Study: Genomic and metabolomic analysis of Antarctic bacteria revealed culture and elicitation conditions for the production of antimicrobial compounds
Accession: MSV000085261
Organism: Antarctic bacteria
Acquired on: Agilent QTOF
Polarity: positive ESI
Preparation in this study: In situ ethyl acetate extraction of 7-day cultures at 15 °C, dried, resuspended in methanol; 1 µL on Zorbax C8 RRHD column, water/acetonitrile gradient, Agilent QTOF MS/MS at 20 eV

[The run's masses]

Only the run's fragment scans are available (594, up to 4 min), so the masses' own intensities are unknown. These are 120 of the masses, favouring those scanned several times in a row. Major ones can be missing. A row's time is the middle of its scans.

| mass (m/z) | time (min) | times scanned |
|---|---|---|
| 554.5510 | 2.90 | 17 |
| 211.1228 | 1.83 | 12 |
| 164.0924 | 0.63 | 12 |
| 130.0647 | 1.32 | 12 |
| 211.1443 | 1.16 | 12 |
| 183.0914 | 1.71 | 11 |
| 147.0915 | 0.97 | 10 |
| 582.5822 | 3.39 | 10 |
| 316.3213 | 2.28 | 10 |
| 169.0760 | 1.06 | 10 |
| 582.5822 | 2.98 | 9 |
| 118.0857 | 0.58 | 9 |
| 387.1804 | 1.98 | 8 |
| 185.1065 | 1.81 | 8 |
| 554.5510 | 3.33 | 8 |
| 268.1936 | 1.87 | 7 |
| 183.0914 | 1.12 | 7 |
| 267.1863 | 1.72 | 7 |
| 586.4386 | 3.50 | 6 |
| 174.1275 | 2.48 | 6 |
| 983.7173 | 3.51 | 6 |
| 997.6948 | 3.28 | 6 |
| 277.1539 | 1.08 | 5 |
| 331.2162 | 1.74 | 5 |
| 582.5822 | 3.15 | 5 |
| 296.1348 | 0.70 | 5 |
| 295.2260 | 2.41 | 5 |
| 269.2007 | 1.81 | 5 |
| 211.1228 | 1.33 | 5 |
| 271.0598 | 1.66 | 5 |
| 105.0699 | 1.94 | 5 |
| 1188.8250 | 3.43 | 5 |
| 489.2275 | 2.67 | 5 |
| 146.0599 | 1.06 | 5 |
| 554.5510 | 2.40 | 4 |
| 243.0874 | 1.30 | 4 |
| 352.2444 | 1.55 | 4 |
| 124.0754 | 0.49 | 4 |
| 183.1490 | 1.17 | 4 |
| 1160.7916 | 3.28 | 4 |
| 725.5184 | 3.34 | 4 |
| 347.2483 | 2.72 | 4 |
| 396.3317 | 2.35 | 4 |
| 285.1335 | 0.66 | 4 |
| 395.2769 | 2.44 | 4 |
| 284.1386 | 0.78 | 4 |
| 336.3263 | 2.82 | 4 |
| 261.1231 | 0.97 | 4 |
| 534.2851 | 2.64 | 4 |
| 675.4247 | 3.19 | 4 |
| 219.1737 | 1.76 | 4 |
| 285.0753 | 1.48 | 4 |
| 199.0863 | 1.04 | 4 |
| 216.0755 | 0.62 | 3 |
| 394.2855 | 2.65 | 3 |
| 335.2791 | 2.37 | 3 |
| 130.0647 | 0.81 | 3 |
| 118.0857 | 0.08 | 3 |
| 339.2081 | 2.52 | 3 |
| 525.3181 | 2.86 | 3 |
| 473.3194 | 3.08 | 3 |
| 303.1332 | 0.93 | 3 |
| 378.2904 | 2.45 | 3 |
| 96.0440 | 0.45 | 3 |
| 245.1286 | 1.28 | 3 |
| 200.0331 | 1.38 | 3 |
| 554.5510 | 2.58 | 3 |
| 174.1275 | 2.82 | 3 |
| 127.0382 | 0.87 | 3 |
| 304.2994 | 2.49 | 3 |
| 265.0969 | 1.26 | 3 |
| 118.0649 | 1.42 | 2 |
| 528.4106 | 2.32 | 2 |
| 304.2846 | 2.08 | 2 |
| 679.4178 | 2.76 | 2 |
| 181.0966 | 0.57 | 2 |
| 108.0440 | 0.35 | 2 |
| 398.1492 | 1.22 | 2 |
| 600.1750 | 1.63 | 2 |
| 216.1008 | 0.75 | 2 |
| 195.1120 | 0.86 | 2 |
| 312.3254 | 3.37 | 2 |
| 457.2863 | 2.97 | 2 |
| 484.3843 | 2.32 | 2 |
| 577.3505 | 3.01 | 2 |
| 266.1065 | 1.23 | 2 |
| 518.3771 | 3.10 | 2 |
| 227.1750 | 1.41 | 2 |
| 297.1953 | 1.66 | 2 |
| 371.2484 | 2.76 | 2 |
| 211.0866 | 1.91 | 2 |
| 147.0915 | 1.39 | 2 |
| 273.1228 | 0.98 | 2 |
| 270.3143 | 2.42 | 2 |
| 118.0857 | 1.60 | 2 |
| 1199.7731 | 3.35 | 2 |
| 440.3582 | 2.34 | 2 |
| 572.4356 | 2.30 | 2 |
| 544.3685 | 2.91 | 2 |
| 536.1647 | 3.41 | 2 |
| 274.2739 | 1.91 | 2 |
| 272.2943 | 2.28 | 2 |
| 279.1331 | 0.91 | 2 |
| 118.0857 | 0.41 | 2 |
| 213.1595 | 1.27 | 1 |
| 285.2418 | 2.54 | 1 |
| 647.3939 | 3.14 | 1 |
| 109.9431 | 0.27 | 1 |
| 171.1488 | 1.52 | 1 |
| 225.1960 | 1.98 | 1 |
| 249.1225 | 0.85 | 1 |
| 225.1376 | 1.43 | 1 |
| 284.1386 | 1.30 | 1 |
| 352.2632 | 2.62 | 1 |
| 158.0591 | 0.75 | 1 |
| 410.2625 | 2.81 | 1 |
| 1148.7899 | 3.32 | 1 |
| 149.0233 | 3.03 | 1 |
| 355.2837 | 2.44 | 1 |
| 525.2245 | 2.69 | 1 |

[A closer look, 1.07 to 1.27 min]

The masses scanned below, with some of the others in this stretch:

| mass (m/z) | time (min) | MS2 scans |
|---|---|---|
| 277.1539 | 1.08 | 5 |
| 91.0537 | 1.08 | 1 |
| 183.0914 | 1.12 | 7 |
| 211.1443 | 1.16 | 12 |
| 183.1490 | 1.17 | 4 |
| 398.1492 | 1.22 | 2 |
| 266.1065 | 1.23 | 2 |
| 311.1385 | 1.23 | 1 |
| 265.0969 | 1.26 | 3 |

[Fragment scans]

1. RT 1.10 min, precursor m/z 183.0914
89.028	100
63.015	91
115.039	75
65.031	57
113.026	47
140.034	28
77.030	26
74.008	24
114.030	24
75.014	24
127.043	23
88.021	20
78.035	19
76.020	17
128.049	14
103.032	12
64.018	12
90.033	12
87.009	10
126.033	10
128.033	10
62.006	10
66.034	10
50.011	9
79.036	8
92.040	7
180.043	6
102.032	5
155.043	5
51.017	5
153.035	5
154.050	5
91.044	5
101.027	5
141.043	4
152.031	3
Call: Ion formula probably C12H11N2+. A better scan would help confirm this. Much of the strong signal is not assigned to this ion.

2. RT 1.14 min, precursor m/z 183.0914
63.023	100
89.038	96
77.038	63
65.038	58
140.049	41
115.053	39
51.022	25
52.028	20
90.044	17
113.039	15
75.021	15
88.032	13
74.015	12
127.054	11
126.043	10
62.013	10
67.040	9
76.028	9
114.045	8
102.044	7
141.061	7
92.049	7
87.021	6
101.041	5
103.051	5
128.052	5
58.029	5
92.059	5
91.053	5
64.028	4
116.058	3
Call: [M+H]+ of C12H10N2; best candidate, uncertain: Harman, Cc1nccc2c1[nH]c1ccccc12.
Fragment ions: m/z 140.049 C10H6N+ loss of C2H5N; m/z 127.054 C10H7+ loss of C2H4N2; m/z 115.053 C9H7+ loss of C3H4N2; m/z 113.039 C9H5+ loss of C3H6N2; m/z 92.049 C6H6N+ loss of C6H5N; m/z 91.053 C7H7+ loss of C5H4N2; m/z 89.038 C7H5+ loss of C5H6N2; m/z 77.038 C6H5+ loss of C6H6N2; m/z 65.038 C5H5+ loss of C7H6N2; m/z 63.023 C5H3+ loss of C7H8N2; m/z 51.022 C4H3+ loss of C8H8N2
Possible structures for C12H10N2 [M+H]+ (probability): Harman, Cc1nccc2c1[nH]c1ccccc12, p=0.53; Marinoquinoline A, Cc1nc2ccccc2c2cc[nH]c12, p=0.03; other, p=0.44

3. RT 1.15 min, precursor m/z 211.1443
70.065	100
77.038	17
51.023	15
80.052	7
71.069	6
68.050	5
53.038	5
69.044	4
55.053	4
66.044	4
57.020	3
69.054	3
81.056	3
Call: Tentatively Cyclo(proline-leucine), CC(C)CC1NC(=O)C2CCCN2C1=O or a related isomer (C11H18N2O2, [M+H]+). Likely class: Carboxylic acids and derivatives.
Fragment ions: m/z 77.038 C6H5+ loss of C5H14N2O2; m/z 70.065 C4H8N+ loss of C7H11NO2; m/z 68.050 C4H6N+ loss of C7H13NO2; m/z 53.038 C4H5+ loss of C7H14N2O2; m/z 51.023 C4H3+ loss of C7H16N2O2

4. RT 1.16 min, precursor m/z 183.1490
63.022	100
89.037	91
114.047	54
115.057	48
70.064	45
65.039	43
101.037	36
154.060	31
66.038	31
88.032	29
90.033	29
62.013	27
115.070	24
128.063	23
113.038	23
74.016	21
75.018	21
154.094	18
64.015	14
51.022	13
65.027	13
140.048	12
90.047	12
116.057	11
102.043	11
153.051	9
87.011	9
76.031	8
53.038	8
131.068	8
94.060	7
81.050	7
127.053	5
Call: Ion formula probably C10H19N2O+. A better scan would help confirm this.

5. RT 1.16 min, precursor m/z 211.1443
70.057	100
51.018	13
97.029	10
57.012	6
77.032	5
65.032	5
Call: Ion formula probably C11H19N2O2+. A better scan would help confirm this. Much of the strong signal is not assigned to this ion.

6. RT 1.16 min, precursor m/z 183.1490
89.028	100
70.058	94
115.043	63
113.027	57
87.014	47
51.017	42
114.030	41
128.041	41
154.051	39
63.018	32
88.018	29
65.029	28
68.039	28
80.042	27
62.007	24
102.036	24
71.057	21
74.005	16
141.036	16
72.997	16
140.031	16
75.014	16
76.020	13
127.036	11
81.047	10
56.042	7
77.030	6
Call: Ion formula probably C10H19N2O+. A better scan would help confirm this. Much of the strong signal is not assigned to this ion.

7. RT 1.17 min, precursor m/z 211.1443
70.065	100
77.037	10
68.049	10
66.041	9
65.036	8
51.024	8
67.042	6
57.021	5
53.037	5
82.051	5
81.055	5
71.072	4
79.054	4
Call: Tentatively Cyclo(proline-leucine), CC(C)CC1NC(=O)C2CCCN2C1=O or a related isomer (C11H18N2O2, [M+H]+).
Fragment ions: m/z 79.054 C6H7+ loss of C5H12N2O2; m/z 77.037 C6H5+ loss of C5H14N2O2; m/z 70.065 C4H8N+ loss of C7H11NO2; m/z 68.049 C4H6N+ loss of C7H13NO2; m/z 53.037 C4H5+ loss of C7H14N2O2; m/z 51.024 C4H3+ loss of C7H16N2O2

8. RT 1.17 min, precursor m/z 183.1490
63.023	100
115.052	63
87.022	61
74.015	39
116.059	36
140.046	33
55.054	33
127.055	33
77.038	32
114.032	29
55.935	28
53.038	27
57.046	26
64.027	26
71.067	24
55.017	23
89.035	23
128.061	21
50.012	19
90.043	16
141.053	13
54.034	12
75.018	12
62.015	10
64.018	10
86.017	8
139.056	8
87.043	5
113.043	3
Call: Ion formula probably C10H19N2O+. A better scan would help confirm this.

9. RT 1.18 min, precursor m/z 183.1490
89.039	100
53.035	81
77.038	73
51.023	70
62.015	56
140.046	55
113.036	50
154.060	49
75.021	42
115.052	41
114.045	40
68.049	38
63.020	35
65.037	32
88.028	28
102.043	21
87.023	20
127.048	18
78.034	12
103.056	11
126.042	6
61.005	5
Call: C10H19N2O+; most likely C10H18N2O as [M+H]+. No structure assigned. A better scan would help confirm this.
Fragment ions: m/z 89.039 C7H5+; m/z 78.034 C5H4N+; m/z 77.038 C6H5+; m/z 68.049 C4H6N+ loss of C6H13NO; m/z 65.037 C5H5+ loss of C5H14N2O; m/z 51.023 C4H3+ loss of C6H16N2O

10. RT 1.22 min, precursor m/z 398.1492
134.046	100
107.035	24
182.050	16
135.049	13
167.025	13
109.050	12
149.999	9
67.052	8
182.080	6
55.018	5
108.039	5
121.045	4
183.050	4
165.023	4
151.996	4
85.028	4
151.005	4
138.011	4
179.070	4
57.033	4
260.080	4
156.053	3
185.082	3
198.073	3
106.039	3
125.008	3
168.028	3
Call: C16H24N5O5S+; most likely C16H23N5O5S as [M+H]+. No structure assigned. Likely class: Purine nucleosides.
Fragment ions: m/z 183.050 C6H7N4O3+; m/z 182.080 C9H12NO3+; m/z 67.052 C5H7+; m/z 55.018 C3H3O+
Possible structures for C16H23N5O5S [M+H]+ (probability): 2-Methylthioribosyl-trans-zeatin, CSc1nc(NCC=C(C)CO)c2ncn(C3OC(CO)C(O)C3O)c2n1, p=0.14; C=C(C)CC(O)Nc1nc(SC)nc2c1ncn2C1OC(CO)C(O)C1O, p=0.04; other, p=0.82

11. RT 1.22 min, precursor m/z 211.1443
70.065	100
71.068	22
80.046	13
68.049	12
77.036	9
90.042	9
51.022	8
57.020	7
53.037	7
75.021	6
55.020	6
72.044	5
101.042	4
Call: Tentatively Cyclo(proline-leucine), CC(C)CC1NC(=O)C2CCCN2C1=O or a related isomer (C11H18N2O2, [M+H]+). Likely class: Carboxylic acids and derivatives.
Fragment ions: m/z 72.044 C3H6NO+ loss of C8H13NO; m/z 70.065 C4H8N+ loss of C7H11NO2; m/z 68.049 C4H6N+ loss of C7H13NO2; m/z 53.037 C4H5+ loss of C7H14N2O2; m/z 51.022 C4H3+ loss of C7H16N2O2

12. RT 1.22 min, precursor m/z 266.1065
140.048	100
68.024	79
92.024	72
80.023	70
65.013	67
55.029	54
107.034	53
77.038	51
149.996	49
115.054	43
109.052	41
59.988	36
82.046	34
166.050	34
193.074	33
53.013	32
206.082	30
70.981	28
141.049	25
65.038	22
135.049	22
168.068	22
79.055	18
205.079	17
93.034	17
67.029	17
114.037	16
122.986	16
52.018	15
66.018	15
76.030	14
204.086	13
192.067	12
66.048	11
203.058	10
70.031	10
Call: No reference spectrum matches. No confident formula. By mass alone: 79.055 C6H7+, 67.029 C3H3N2+, 55.029 C2H3N2+, 53.013 C2HN2+, 52.018 C3H2N+.

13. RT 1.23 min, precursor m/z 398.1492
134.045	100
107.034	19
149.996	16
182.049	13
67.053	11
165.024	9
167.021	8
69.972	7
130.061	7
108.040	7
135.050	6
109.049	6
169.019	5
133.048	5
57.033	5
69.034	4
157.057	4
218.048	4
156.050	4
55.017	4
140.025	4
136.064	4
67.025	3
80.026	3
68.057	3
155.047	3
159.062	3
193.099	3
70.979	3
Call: C16H24N5O5S+; most likely C16H23N5O5S as [M+H]+. No structure assigned. Likely class: Purine nucleosides.
Fragment ions: m/z 130.061 C4H8N3O2+; m/z 109.049 C3H9O4+; m/z 69.034 C4H5O+; m/z 67.053 C5H7+; m/z 57.033 C3H5O+; m/z 55.017 C3H3O+
Possible structures for C16H23N5O5S [M+H]+ (probability): 2-Methylthioribosyl-trans-zeatin, CSc1nc(NCC=C(C)CO)c2ncn(C3OC(CO)C(O)C3O)c2n1, p=0.14; C=C(C)CC(O)Nc1nc(SC)nc2c1ncn2C1OC(CO)C(O)C1O, p=0.04; other, p=0.82

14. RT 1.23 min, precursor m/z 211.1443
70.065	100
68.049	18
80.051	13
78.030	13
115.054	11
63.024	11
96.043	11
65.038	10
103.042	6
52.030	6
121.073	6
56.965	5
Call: C11H19N2O2+; most likely C11H18N2O2 as [M+H]+. No structure assigned.
Fragment ions: m/z 115.054 C9H7+; m/z 96.043 C5H6NO+ loss of C6H13NO; m/z 80.051 C5H6N+ loss of C6H13NO2; m/z 70.065 C4H8N+ loss of C7H11NO2; m/z 68.049 C4H6N+ loss of C7H13NO2; m/z 65.038 C5H5+ loss of C6H14N2O2; m/z 63.024 C5H3+ loss of C6H16N2O2
Possible structures for C11H18N2O2 [M+H]+ (probability): Cyclo(proline-leucine), CC(C)CC1NC(=O)C2CCCN2C1=O, p=0.19; other, p=0.81

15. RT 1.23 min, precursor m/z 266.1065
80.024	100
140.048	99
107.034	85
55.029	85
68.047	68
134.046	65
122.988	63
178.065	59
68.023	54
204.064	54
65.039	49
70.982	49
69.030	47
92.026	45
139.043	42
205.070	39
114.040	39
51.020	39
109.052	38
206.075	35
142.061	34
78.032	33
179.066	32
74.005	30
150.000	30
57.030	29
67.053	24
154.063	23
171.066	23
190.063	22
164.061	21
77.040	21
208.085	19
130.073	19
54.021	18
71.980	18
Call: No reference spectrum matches. No confident formula. By mass alone: 68.023 C2H2N3+, 65.039 C5H5+, 55.029 C2H3N2+.

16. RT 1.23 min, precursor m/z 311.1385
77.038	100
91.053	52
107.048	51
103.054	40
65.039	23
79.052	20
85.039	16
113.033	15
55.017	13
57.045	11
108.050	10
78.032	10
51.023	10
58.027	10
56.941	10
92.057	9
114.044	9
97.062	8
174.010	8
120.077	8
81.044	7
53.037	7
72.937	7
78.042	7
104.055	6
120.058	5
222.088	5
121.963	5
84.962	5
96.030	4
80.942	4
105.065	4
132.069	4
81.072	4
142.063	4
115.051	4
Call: Tentatively cyclo(L-Tyr-Phe), O=C1NC(Cc2ccc(O)cc2)C(=O)NC1Cc1ccccc1 or a related isomer (C18H18N2O3, [M+H]+). Likely class: Carboxylic acids and derivatives.
Fragment ions: m/z 113.033 C4H5N2O2+ loss of C14H14O; m/z 107.048 C7H7O+; m/z 105.065 C3H9N2O2+; m/z 103.054 C8H7+; m/z 91.053 C7H7+; m/z 85.039 C3H5N2O+; m/z 81.044 C4H5N2+; m/z 78.032 C5H4N+; m/z 77.038 C6H5+; m/z 65.039 C5H5+; m/z 58.027 C2H4NO+; m/z 57.045 C2H5N2+; m/z 55.017 C3H3O+; m/z 53.037 C4H5+; m/z 51.023 C4H3+
Possible structures for C18H18N2O3 [M+H]+ (probability): cyclo(L-Tyr-Phe), O=C1NC(Cc2ccc(O)cc2)C(=O)NC1Cc1ccccc1, p=0.33; other, p=0.67

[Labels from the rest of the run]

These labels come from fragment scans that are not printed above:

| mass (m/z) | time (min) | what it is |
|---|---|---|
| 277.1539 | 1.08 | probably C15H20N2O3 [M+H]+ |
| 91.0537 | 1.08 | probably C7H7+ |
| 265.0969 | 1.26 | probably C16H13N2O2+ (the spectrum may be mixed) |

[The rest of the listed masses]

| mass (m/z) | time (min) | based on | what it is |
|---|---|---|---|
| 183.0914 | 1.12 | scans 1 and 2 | tentatively Harman, C12H10N2 [M+H]+ |
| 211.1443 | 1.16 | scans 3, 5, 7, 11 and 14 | tentatively Cyclo(proline-leucine) or an isomer, C11H18N2O2 [M+H]+ |
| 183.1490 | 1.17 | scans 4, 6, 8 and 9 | probably C10H18N2O [M+H]+ |
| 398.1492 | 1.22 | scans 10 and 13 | probably C16H23N5O5S [M+H]+ |
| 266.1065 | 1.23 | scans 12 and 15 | unassigned |
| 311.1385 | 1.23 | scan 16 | tentatively cyclo(L-Tyr-Phe) or an isomer, C18H18N2O3 [M+H]+ |